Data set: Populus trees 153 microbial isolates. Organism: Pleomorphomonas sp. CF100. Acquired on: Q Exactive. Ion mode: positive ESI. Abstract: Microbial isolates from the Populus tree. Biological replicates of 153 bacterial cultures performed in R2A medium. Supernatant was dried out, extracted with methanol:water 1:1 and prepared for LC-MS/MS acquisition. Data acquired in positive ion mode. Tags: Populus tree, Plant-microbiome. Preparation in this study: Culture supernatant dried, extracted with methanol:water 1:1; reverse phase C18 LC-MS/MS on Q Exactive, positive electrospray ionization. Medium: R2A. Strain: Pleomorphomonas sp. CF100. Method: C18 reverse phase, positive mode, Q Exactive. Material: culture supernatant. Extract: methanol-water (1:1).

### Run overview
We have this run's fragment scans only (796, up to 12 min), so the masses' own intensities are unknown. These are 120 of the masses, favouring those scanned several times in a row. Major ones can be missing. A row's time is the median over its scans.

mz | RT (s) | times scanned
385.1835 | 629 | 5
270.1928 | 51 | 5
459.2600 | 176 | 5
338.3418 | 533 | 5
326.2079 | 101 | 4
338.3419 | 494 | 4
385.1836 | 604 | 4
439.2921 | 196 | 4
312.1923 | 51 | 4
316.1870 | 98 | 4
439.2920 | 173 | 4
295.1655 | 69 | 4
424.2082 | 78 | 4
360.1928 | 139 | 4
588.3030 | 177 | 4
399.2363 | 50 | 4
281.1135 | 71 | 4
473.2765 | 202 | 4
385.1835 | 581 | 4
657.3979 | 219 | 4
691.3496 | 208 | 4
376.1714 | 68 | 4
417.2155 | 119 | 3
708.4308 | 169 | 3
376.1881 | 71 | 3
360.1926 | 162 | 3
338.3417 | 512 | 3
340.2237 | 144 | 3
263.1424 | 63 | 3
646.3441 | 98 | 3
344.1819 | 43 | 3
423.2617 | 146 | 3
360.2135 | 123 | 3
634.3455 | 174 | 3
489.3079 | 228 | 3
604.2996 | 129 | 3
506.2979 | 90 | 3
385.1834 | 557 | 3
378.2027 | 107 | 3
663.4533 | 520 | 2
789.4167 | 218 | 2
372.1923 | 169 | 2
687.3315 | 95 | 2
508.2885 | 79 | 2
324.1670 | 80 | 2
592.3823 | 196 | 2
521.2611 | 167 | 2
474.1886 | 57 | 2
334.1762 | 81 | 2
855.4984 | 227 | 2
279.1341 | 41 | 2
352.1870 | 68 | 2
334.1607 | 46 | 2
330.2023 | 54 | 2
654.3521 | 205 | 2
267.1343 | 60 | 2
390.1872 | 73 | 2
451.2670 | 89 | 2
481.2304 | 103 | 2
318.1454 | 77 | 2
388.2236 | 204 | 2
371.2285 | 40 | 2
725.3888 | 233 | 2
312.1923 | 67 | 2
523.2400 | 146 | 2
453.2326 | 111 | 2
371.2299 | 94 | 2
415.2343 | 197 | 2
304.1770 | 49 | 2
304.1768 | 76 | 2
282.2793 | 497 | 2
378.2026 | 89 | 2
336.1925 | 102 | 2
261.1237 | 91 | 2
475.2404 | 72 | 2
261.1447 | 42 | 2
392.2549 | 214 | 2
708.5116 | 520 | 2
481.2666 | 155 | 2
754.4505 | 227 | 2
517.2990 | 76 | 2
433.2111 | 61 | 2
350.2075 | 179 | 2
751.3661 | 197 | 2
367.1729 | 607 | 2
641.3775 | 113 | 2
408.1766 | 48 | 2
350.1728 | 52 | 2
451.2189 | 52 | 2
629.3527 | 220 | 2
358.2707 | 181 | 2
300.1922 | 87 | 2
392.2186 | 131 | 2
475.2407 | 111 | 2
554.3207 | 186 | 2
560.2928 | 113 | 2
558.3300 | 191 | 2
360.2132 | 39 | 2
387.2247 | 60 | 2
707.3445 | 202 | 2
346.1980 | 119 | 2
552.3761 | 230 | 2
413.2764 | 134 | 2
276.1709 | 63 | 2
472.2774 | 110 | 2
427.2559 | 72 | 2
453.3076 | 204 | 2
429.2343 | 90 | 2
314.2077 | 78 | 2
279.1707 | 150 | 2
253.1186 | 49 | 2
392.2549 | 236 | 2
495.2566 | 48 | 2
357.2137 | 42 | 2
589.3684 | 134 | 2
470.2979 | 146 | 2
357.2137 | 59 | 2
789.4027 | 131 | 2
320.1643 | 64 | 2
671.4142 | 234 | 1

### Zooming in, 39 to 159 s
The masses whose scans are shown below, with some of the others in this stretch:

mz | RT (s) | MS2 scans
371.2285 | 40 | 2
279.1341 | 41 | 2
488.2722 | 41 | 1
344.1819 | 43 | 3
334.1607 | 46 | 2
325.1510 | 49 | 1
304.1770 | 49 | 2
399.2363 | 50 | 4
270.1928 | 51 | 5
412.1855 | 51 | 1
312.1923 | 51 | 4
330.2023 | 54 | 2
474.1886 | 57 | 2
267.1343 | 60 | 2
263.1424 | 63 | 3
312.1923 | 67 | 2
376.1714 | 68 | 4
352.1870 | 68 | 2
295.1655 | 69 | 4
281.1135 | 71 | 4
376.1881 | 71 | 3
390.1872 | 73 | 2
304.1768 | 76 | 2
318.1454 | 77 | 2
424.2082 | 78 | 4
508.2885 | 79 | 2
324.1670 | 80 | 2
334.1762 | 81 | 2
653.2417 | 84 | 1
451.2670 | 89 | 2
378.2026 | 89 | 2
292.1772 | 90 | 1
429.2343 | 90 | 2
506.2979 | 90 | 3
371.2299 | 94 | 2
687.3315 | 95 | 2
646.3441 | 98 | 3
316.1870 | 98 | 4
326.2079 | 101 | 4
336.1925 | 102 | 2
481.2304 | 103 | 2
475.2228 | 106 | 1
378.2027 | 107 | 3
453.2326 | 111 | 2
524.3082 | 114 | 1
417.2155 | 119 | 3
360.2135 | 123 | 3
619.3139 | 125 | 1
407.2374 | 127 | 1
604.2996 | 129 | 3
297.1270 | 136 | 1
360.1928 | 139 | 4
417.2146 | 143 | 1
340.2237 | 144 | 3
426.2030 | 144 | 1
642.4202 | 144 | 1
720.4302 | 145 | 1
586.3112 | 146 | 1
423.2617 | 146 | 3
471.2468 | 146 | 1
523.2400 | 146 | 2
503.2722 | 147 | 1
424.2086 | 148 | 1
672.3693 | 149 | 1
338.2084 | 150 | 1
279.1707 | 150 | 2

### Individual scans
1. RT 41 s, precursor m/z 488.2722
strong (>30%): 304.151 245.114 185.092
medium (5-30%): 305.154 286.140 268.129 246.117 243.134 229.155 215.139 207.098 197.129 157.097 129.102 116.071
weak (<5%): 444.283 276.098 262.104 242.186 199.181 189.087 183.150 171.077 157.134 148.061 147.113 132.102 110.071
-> Ion C21H38N5O8+, likely [M+H]+ of C21H37N5O8; structure open. Estimated probability 0.76.
Fragment ions:
110.071 C5H8N3+
116.071 C5H10NO2+
148.061 C5H10NO4+
157.097 C7H13N2O2+
183.150 C10H19N2O+
185.092 C8H13N2O3+
189.087 C7H13N2O4+
197.129 C10H17N2O2+
207.098 C7H15N2O5+
215.139 C10H19N2O3+
229.155 C11H21N2O3+
242.186 C12H24N3O2+
243.134 C11H19N2O4+
245.114 C10H17N2O5+
262.104 C9H16N3O6+
268.129 C12H18N3O4+
286.140 C12H20N3O5+
304.151 C12H22N3O6+
444.283 C20H38N5O6+
Possible structures for C21H37N5O8 [M+H]+ (probability):
CC(C)CC(N)C(=O)NC(C)C(=O)N1CCCC1C(=O)NC(CO)C(=O)NC(C(=O)O)C(C)O: 25%
CC(C)CC(NC(=O)C(C)N)C(=O)N1CCCC1C(=O)NC(CO)C(=O)NC(C(=O)O)C(C)O (in silico): 5%
CCC(C)C(NC(=O)C(C)N)C(=O)N1CCCC1C(=O)NC(CO)C(=O)NC(C(=O)O)C(C)O (in silico): 4%
something else: 66%

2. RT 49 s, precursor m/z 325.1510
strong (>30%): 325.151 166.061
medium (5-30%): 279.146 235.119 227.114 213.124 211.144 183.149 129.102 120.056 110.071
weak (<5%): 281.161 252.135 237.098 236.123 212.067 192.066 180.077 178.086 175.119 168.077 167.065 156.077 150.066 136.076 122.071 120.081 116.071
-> Best formula C14H20N4O5 as [M+H]+; not identified further.
Fragment ions:
110.071 C5H8N3+
120.056 C6H6N3+
166.061 C7H8N3O2+
175.119 C6H15N4O2+
183.149 C10H19N2O+
211.144 C11H19N2O2+
212.067 C8H10N3O4+
213.124 C10H17N2O3+
227.114 C9H15N4O3+
235.119 C11H15N4O2+
279.146 C13H19N4O3+
325.151 C14H21N4O5+ (precursor)

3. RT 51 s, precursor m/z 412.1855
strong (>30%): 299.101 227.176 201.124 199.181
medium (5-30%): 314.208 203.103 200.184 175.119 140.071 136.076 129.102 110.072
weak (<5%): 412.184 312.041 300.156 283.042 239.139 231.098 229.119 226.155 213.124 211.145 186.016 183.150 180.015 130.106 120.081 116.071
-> Small ions: 140.071 C7H10NO2+, 110.072 C5H8N3+. Formula: undetermined. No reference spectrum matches.

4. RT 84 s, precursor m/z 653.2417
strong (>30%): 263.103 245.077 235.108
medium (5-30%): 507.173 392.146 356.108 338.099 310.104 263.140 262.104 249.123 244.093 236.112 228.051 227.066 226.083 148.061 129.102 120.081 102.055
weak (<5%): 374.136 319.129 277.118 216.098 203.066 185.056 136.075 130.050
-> Ion C27H37N6O13+, likely [M+H]+ of C27H36N6O13; structure open. Estimated probability 0.99.
Fragment ions:
102.055 C4H8NO2+
148.061 C5H10NO4+
185.056 C7H9N2O4+
203.066 C7H11N2O5+
216.098 C8H14N3O4+
226.083 C9H12N3O4+
227.066 C9H11N2O5+
228.051 C9H10NO6+
235.108 C12H15N2O3+
244.093 C9H14N3O5+
245.077 C9H13N2O6+
249.123 C13H17N2O3+
262.104 C9H16N3O6+
263.103 C13H15N2O4+
263.140 C14H19N2O3+
277.118 C14H17N2O4+
310.104 C13H16N3O6+
338.099 C14H16N3O7+
392.146 C18H22N3O7+
507.173 C22H27N4O10+
Possible structures for C27H36N6O13 [M+H]+ (probability):
NC(=O)CC(NC(=O)C(CCC(=O)O)NC(=O)C(Cc1ccccc1)NC(=O)C(N)CC(=O)O)C(=O)NC(CCC(=O)O)C(=O)O (in silico): 16%
something else: 84%

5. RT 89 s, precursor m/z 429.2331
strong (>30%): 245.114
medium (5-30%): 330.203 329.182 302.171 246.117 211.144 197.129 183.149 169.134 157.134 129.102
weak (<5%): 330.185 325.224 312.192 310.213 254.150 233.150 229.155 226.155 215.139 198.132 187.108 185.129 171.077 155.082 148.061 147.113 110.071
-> Ion C19H33N4O7+, likely [M+H]+ of C19H32N4O7; structure open. Estimated probability 0.91.
Fragment ions:
157.134 C8H17N2O+
169.134 C9H17N2O+
183.149 C10H19N2O+
197.129 C10H17N2O2+
211.144 C11H19N2O2+
245.114 C10H17N2O5+
254.150 C12H20N3O3+
302.171 C13H24N3O5+
329.182 C14H25N4O5+
330.203 C15H28N3O5+

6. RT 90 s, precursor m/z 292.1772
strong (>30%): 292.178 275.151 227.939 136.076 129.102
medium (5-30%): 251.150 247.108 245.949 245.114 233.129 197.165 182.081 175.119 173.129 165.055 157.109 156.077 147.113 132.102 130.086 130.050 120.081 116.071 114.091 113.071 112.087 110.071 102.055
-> Precursor loses NH3 to 275.151. Small ions: 173.129 C8H17N2O2+, 157.109 C6H13N4O+, 156.077 C6H10N3O2+, 147.113 C6H15N2O2+, 132.102 C6H14NO2+, 130.086 C6H12NO2+, 130.050 C5H8NO3+, 116.071 C5H10NO2+, 114.091 C6H12NO+, 113.071 C5H9N2O+, 112.087 C5H10N3+, 110.071 C5H8N3+, 102.055 C4H8NO2+. Formula: undetermined. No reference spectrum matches.

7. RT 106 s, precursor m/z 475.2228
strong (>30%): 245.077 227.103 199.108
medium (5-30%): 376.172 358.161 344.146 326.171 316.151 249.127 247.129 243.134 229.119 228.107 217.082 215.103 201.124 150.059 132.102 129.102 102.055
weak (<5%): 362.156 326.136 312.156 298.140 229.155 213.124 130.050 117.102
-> Ion C20H35N4O7S+, likely [M+H]+ of C20H34N4O7S; structure open. Estimated probability 0.96.
Fragment ions:
102.055 C4H8NO2+
132.102 C6H14NO2+
150.059 C5H12NO2S+
199.108 C9H15N2O3+
201.124 C9H17N2O3+
213.124 C10H17N2O3+
215.103 C9H15N2O4+
217.082 C8H13N2O5+
227.103 C10H15N2O4+
229.119 C10H17N2O4+
243.134 C11H19N2O4+
245.077 C9H13N2O6+
247.129 C10H19N2O5+
312.156 C14H22N3O5+
316.151 C13H22N3O6+
326.136 C14H20N3O6+
326.171 C15H24N3O5+
344.146 C14H22N3O7+
358.161 C15H24N3O7+

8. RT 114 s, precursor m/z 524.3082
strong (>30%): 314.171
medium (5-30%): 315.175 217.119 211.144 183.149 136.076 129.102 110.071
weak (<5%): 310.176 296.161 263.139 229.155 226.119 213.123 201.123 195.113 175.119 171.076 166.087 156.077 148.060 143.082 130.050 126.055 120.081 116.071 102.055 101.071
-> Ion C25H42N5O7+, likely [M+H]+ of C25H41N5O7; structure open. Estimated probability 0.92.
Fragment ions:
110.071 C5H8N3+
183.149 C10H19N2O+
195.113 C10H15N2O2+
211.144 C11H19N2O2+
217.119 C9H17N2O4+
229.155 C11H21N2O3+
310.176 C15H24N3O4+
314.171 C14H24N3O5+
Possible structures for C25H41N5O7 [M+H]+ (probability):
CCC(C)C(NC(=O)C1CCCN1)C(=O)N1CCCC1C(=O)N1CCCC1C(=O)NC(C(=O)O)C(C)O (in silico): 16%
CC(C)CC(NC(=O)C1CCCN1)C(=O)N1CCCC1C(=O)N1CCCC1C(=O)NC(C(=O)O)C(C)O (in silico): 8%
something else: 76%

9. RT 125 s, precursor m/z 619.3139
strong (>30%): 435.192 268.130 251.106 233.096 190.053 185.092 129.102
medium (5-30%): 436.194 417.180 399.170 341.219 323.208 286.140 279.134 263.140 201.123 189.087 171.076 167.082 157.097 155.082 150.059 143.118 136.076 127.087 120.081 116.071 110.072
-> Small ions: 171.076 C7H11N2O3+, 167.082 C8H11N2O2+, 157.097 C7H13N2O2+, 155.082 C7H11N2O2+, 143.118 C7H15N2O+, 127.087 C6H11N2O+, 116.071 C5H10NO2+, 110.072 C5H8N3+. Formula: undetermined. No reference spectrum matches.

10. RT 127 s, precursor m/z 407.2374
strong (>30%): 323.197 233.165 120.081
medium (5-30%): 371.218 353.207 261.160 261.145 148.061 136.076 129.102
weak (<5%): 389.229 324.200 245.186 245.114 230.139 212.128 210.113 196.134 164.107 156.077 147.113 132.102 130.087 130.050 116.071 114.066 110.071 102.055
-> Small ions: 148.061 C5H10NO4+. Candidate ion formulas, none certain: C18H35N2O8+ 0.19. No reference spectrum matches.

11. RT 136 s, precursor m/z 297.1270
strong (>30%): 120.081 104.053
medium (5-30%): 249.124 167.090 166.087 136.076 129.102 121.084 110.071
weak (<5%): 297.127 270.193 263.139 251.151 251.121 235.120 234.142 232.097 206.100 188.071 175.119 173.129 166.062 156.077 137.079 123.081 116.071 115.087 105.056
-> Tentatively H-Met-Phe-OH, CSCCC(N)C(=O)NC(Cc1ccccc1)C(=O)O or a related isomer (C14H20N2O3S, [M+H]+). Estimated probability 0.68.
Fragment ions:
104.053 C4H10NS+
166.087 C9H12NO2+
232.097 C13H14NO3+
249.124 C13H17N2O3+
263.139 C14H19N2O3+
297.127 C14H21N2O3S+ (precursor)

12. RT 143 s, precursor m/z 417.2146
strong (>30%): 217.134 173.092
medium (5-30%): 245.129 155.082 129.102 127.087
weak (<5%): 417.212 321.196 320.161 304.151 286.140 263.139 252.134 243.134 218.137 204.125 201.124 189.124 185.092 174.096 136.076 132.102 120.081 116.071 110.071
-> Tentatively O=C(O)CNC(=O)C1CCCN1C(=O)C(Cc1ccccc1)NC(=O)C1CCCN1 or a related isomer (C21H28N4O5, [M+H]+). Estimated probability 0.53.
Fragment ions:
127.087 C6H11N2O+
155.082 C7H11N2O2+
173.092 C7H13N2O3+
217.134 C13H17N2O+
245.129 C14H17N2O2+
417.212 C21H29N4O5+ (precursor)

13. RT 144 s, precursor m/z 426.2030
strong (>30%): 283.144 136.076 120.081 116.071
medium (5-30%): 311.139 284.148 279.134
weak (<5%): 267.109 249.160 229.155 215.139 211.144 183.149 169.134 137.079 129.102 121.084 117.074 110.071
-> [M+H]+ of C23H27N3O5; probably Phe-Tyr-Pro, NC(Cc1ccccc1)C(=O)NC(Cc1ccc(O)cc1)C(=O)N1CCCC1C(=O)O or a near isomer. Estimated probability 0.75.
Fragment ions:
116.071 C5H10NO2+
279.134 C14H19N2O4+
283.144 C17H19N2O2+
311.139 C18H19N2O3+

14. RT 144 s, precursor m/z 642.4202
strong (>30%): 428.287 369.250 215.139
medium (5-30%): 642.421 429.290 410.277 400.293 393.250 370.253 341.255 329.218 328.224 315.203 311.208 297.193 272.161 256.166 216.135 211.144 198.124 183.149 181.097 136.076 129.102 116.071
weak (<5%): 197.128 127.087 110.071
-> Ion formula probably C30H56N7O8+. Estimated probability 0.75.
Fragment ions:
110.071 C5H8N3+
116.071 C5H10NO2+
181.097 C9H13N2O2+
183.149 C10H19N2O+
197.128 C10H17N2O2+
198.124 C9H16N3O2+
211.144 C11H19N2O2+
215.139 C10H19N2O3+
216.135 C9H18N3O3+
256.166 C12H22N3O3+
272.161 C12H22N3O4+
297.193 C14H25N4O3+
311.208 C15H27N4O3+
315.203 C14H27N4O4+
329.218 C15H29N4O4+
341.255 C17H33N4O3+
400.293 C19H38N5O4+
428.287 C20H38N5O5+
642.421 C30H56N7O8+ (precursor)

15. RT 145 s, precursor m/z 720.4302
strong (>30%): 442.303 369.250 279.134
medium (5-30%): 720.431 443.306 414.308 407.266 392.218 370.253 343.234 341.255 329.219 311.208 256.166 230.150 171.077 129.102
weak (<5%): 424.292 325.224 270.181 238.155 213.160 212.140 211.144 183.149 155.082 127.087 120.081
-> Tentatively CCC(C)C(NC(=O)C(NC(=O)C(CCCCN)NC(=O)C(N)C(C)O)C(C)C)C(=O)N1CCCC1C(=O)NC(Cc1ccc(O)cc1)C(=O)O or a related isomer (C35H57N7O9, [M+H]+). Estimated probability 0.50.
Fragment ions:
171.077 C7H11N2O3+
211.144 C11H19N2O2+
230.150 C10H20N3O3+
256.166 C12H22N3O3+
270.181 C13H24N3O3+
279.134 C14H19N2O4+
325.224 C16H29N4O3+
329.219 C15H29N4O4+
341.255 C17H33N4O3+
343.234 C16H31N4O4+
414.308 C20H40N5O4+
720.431 C35H58N7O9+ (precursor)

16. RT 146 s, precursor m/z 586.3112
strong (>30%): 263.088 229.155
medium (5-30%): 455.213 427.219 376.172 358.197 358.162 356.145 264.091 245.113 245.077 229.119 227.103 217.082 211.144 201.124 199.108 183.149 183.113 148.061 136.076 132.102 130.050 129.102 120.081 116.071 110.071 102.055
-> Ion C26H44N5O10+, likely [M+H]+ of C26H43N5O10; structure open. Estimated probability 0.80.
Fragment ions:
102.055 C4H8NO2+
110.071 C5H8N3+
116.071 C5H10NO2+
130.050 C5H8NO3+
132.102 C6H14NO2+
148.061 C5H10NO4+
183.113 C9H15N2O2+
183.149 C10H19N2O+
199.108 C9H15N2O3+
201.124 C9H17N2O3+
211.144 C11H19N2O2+
217.082 C8H13N2O5+
227.103 C10H15N2O4+
229.119 C10H17N2O4+
229.155 C11H21N2O3+
245.077 C9H13N2O6+
245.113 C10H17N2O5+
263.088 C9H15N2O7+
356.145 C15H22N3O7+
358.162 C15H24N3O7+
358.197 C16H28N3O6+
376.172 C15H26N3O8+
427.219 C19H31N4O7+
455.213 C20H31N4O8+

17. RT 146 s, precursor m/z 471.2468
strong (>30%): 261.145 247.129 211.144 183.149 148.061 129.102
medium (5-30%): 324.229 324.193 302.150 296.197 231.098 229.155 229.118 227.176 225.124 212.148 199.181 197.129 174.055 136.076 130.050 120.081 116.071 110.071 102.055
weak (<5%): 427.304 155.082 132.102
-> Ion C21H35N4O8+, likely [M+H]+ of C21H34N4O8; structure open. Estimated probability 0.87.
Fragment ions:
102.055 C4H8NO2+
110.071 C5H8N3+
116.071 C5H10NO2+
130.050 C5H8NO3+
132.102 C6H14NO2+
148.061 C5H10NO4+
155.082 C7H11N2O2+
174.055 C10H8NO2+
183.149 C10H19N2O+
197.129 C10H17N2O2+
199.181 C11H23N2O+
211.144 C11H19N2O2+
225.124 C11H17N2O3+
227.176 C12H23N2O2+
229.118 C10H17N2O4+
229.155 C11H21N2O3+
231.098 C9H15N2O5+
247.129 C10H19N2O5+
261.145 C11H21N2O5+
296.197 C15H26N3O3+
324.193 C16H26N3O4+
324.229 C17H30N3O3+

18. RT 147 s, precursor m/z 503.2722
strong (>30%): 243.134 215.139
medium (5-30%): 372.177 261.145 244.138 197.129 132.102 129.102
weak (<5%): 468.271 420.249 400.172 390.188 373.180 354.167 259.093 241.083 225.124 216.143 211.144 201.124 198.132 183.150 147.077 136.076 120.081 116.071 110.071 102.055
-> Tentatively CC(C)CC(N)C(=O)NC(CCC(=O)O)C(=O)NC(CCC(=O)O)C(=O)NC(CC(C)C)C(=O)O or a related isomer (C22H38N4O9, [M+H]+). Estimated probability 0.51.
Fragment ions:
132.102 C6H14NO2+
197.129 C10H17N2O2+
215.139 C10H19N2O3+
243.134 C11H19N2O4+
259.093 C10H15N2O6+
261.145 C11H21N2O5+
372.177 C16H26N3O7+
Possible structures for C22H38N4O9 [M+H]+ (probability):
CC(C)CC(N)C(=O)NC(CCC(=O)O)C(=O)NC(CCC(=O)O)C(=O)NC(CC(C)C)C(=O)O: 16%
something else: 84%

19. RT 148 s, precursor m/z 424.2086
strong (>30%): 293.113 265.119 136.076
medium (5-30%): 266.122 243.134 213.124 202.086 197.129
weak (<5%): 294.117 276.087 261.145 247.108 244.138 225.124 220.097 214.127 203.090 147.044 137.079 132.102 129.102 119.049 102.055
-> Tentatively Tyr-Leu-Glu, CC(C)CC(NC(=O)C(N)Cc1ccc(O)cc1)C(=O)NC(CCC(=O)O)C(=O)O or a related isomer (C20H29N3O7, [M+H]+). Estimated probability 0.51.
Fragment ions:
132.102 C6H14NO2+
197.129 C10H17N2O2+
202.086 C12H12NO2+
213.124 C10H17N2O3+
243.134 C11H19N2O4+
247.108 C13H15N2O3+
265.119 C13H17N2O4+
293.113 C14H17N2O5+

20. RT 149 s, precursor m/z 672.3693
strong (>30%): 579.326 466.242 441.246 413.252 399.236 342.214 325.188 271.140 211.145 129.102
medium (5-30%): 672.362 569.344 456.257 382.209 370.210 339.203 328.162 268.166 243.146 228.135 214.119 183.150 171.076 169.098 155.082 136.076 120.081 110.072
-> Ion formula probably C28H50N9O10+. Estimated probability 0.75.
Fragment ions:
110.072 C5H8N3+
155.082 C7H11N2O2+
169.098 C8H13N2O2+
171.076 C7H11N2O3+
183.150 C10H19N2O+
211.145 C11H19N2O2+
214.119 C9H16N3O3+
228.135 C10H18N3O3+
243.146 C10H19N4O3+
268.166 C13H22N3O3+
271.140 C11H19N4O4+
370.210 C16H28N5O5+
399.236 C17H31N6O5+
413.252 C18H33N6O5+
579.326 C26H43N8O7+
672.362 C28H50N9O10+ (precursor)

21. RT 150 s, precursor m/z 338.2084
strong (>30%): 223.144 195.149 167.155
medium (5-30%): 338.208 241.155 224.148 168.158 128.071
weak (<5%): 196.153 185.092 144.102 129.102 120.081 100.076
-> Ion C17H28N3O4+, likely [M+H]+ of C17H27N3O4; structure open. Estimated probability 0.89. Likely class: Carboxylic acids and derivatives.
Fragment ions:
128.071 C6H10NO2+
167.155 C10H19N2+
195.149 C11H19N2O+
223.144 C12H19N2O2+
241.155 C12H21N2O3+
338.208 C17H28N3O4+ (precursor)

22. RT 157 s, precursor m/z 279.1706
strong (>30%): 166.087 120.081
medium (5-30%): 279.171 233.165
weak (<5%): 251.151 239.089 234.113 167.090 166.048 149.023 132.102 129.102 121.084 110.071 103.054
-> Tentatively H-Leu-Phe-OH, CC(C)CC(N)C(=O)NC(Cc1ccccc1)C(=O)O or a related isomer (C15H22N2O3, [M+H]+). This scan alone may not settle the call. Estimated probability 0.54.
Fragment ions:
166.087 C9H12NO2+
233.165 C14H21N2O+
279.171 C15H23N2O3+ (precursor)

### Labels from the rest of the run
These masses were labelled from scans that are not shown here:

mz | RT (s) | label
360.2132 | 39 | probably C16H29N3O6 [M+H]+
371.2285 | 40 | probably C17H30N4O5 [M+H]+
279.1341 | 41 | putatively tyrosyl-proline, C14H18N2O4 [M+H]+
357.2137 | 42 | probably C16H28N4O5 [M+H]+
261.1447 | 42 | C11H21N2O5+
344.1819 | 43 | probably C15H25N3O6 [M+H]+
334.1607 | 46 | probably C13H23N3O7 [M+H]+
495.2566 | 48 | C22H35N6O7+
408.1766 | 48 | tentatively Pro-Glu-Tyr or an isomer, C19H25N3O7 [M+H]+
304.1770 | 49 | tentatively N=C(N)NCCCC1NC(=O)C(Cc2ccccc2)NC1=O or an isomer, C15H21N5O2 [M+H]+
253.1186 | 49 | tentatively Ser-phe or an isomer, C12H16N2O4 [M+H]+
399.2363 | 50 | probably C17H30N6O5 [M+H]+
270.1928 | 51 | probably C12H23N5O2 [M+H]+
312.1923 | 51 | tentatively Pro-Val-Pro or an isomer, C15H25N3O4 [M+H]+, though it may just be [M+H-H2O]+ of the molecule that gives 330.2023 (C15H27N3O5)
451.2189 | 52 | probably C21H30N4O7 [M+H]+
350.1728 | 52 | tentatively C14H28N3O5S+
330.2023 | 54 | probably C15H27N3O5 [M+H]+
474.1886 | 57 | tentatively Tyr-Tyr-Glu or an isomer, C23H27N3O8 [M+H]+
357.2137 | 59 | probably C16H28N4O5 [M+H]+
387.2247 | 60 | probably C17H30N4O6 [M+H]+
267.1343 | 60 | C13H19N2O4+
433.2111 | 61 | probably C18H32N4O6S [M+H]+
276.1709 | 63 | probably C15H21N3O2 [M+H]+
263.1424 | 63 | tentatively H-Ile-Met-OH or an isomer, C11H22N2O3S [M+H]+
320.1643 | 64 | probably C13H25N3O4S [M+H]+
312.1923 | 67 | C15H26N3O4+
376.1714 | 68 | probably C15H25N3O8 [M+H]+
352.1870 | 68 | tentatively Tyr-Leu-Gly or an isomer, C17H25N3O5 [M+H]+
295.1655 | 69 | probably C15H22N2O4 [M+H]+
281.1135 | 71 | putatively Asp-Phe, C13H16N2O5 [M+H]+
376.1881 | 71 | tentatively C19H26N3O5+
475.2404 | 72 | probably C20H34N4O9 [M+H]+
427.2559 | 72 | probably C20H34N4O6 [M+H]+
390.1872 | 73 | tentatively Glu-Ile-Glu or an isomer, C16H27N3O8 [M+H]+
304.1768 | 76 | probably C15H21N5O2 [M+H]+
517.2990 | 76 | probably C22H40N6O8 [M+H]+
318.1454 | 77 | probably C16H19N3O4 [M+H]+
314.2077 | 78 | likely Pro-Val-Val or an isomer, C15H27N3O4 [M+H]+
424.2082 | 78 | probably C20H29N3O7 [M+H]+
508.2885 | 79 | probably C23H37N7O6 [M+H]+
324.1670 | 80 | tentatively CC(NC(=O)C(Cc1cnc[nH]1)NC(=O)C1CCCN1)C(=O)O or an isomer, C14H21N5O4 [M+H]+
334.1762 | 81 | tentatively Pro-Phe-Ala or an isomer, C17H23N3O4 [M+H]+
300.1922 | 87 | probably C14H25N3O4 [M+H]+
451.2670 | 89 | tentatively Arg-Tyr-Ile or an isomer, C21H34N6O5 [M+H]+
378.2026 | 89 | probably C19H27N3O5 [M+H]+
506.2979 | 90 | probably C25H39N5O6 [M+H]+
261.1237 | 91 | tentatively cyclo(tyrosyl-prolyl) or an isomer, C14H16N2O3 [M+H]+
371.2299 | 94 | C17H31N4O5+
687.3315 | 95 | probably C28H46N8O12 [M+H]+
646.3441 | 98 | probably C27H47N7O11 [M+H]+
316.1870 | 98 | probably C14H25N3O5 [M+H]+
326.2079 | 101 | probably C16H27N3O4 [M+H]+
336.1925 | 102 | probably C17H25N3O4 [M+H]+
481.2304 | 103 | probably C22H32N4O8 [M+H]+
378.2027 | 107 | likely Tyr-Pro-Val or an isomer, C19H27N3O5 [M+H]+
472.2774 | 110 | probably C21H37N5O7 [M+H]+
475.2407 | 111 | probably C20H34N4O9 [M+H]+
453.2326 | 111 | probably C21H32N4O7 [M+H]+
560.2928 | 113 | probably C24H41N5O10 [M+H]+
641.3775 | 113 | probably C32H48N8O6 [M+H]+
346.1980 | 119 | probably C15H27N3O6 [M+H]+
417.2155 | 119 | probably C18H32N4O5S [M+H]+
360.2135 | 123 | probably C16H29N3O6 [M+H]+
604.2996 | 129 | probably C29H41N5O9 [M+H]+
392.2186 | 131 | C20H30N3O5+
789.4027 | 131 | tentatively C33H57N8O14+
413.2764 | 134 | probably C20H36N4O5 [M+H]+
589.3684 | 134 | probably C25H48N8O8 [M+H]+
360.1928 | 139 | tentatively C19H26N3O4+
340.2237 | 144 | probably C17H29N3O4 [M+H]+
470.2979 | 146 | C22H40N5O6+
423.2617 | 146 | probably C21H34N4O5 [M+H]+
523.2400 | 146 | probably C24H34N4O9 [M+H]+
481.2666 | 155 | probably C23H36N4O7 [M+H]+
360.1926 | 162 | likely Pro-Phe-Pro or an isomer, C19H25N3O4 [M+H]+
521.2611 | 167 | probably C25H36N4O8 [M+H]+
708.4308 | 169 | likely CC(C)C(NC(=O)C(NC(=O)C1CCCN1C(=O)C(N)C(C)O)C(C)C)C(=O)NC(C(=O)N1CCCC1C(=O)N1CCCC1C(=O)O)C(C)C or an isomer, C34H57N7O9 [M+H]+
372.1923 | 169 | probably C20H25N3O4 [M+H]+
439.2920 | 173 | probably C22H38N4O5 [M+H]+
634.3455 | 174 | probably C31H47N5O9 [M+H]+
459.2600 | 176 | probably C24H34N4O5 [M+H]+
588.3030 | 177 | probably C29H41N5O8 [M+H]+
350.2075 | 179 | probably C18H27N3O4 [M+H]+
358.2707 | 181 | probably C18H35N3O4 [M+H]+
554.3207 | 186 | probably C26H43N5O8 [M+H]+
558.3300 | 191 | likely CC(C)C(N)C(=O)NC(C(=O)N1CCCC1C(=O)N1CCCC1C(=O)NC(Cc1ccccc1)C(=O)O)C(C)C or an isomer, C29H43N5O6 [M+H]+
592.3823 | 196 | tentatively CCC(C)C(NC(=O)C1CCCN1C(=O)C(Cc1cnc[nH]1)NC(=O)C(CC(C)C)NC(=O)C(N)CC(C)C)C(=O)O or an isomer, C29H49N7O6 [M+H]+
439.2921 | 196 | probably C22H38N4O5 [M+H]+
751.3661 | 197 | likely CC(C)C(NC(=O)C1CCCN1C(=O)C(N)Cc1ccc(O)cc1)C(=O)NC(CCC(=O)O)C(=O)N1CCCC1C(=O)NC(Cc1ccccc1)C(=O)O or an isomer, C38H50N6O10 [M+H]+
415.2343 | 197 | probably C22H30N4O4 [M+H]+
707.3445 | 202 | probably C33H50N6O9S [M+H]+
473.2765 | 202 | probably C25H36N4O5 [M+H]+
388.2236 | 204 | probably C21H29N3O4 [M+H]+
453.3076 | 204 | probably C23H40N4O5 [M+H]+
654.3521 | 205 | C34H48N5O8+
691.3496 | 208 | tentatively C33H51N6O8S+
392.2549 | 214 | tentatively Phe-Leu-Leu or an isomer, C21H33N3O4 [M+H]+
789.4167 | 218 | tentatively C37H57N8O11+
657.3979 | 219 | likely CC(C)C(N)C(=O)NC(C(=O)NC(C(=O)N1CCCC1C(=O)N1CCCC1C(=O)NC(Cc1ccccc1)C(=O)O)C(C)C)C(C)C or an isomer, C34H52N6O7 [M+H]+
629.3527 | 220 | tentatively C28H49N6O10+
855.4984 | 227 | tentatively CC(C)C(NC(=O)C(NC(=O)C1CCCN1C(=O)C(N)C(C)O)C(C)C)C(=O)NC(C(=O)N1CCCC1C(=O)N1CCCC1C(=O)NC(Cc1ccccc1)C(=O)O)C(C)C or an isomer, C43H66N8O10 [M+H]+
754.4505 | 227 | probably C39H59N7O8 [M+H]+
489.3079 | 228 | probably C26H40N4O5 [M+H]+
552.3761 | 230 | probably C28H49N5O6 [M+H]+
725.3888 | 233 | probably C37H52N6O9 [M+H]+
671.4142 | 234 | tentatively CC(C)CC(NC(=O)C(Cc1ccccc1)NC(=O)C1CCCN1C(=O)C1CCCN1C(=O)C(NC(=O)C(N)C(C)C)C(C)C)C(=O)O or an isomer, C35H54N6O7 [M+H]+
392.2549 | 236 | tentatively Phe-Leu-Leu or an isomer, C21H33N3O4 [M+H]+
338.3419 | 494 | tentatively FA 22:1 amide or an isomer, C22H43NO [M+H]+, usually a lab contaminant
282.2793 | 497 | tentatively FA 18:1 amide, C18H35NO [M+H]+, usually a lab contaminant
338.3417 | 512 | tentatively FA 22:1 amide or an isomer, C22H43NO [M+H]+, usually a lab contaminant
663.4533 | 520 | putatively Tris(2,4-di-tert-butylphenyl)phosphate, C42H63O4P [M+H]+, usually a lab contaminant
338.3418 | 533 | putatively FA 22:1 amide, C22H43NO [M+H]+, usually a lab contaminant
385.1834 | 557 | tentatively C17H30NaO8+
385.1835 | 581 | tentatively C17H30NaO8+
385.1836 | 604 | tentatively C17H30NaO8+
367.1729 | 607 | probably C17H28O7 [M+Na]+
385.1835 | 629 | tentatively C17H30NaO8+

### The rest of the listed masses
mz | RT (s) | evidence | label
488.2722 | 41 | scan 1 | probably C21H37N5O8 [M+H]+
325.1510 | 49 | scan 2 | probably C14H20N4O5 [M+H]+
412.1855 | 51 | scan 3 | unassigned
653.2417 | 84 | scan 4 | probably C27H36N6O13 [M+H]+
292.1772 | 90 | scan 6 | unassigned
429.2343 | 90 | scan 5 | probably C19H32N4O7 [M+H]+
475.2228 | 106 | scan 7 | probably C20H34N4O7S [M+H]+
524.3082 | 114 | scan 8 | probably C25H41N5O7 [M+H]+
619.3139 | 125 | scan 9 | unassigned
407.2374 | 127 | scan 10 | unassigned
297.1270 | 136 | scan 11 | tentatively H-Met-Phe-OH or an isomer, C14H20N2O3S [M+H]+
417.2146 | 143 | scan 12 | tentatively O=C(O)CNC(=O)C1CCCN1C(=O)C(Cc1ccccc1)NC(=O)C1CCCN1 or an isomer, C21H28N4O5 [M+H]+
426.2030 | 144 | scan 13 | likely Phe-Tyr-Pro or an isomer, C23H27N3O5 [M+H]+
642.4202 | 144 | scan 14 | tentatively C30H56N7O8+
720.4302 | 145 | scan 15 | tentatively CCC(C)C(NC(=O)C(NC(=O)C(CCCCN)NC(=O)C(N)C(C)O)C(C)C)C(=O)N1CCCC1C(=O)NC(Cc1ccc(O)cc1)C(=O)O or an isomer, C35H57N7O9 [M+H]+
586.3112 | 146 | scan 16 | probably C26H43N5O10 [M+H]+
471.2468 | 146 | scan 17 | probably C21H34N4O8 [M+H]+
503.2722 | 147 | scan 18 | tentatively CC(C)CC(N)C(=O)NC(CCC(=O)O)C(=O)NC(CCC(=O)O)C(=O)NC(CC(C)C)C(=O)O or an isomer, C22H38N4O9 [M+H]+
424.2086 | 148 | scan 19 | tentatively Tyr-Leu-Glu or an isomer, C20H29N3O7 [M+H]+
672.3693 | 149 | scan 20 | tentatively C28H50N9O10+
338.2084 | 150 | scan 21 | probably C17H27N3O4 [M+H]+
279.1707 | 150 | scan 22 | tentatively H-Leu-Phe-OH or an isomer, C15H22N2O3 [M+H]+
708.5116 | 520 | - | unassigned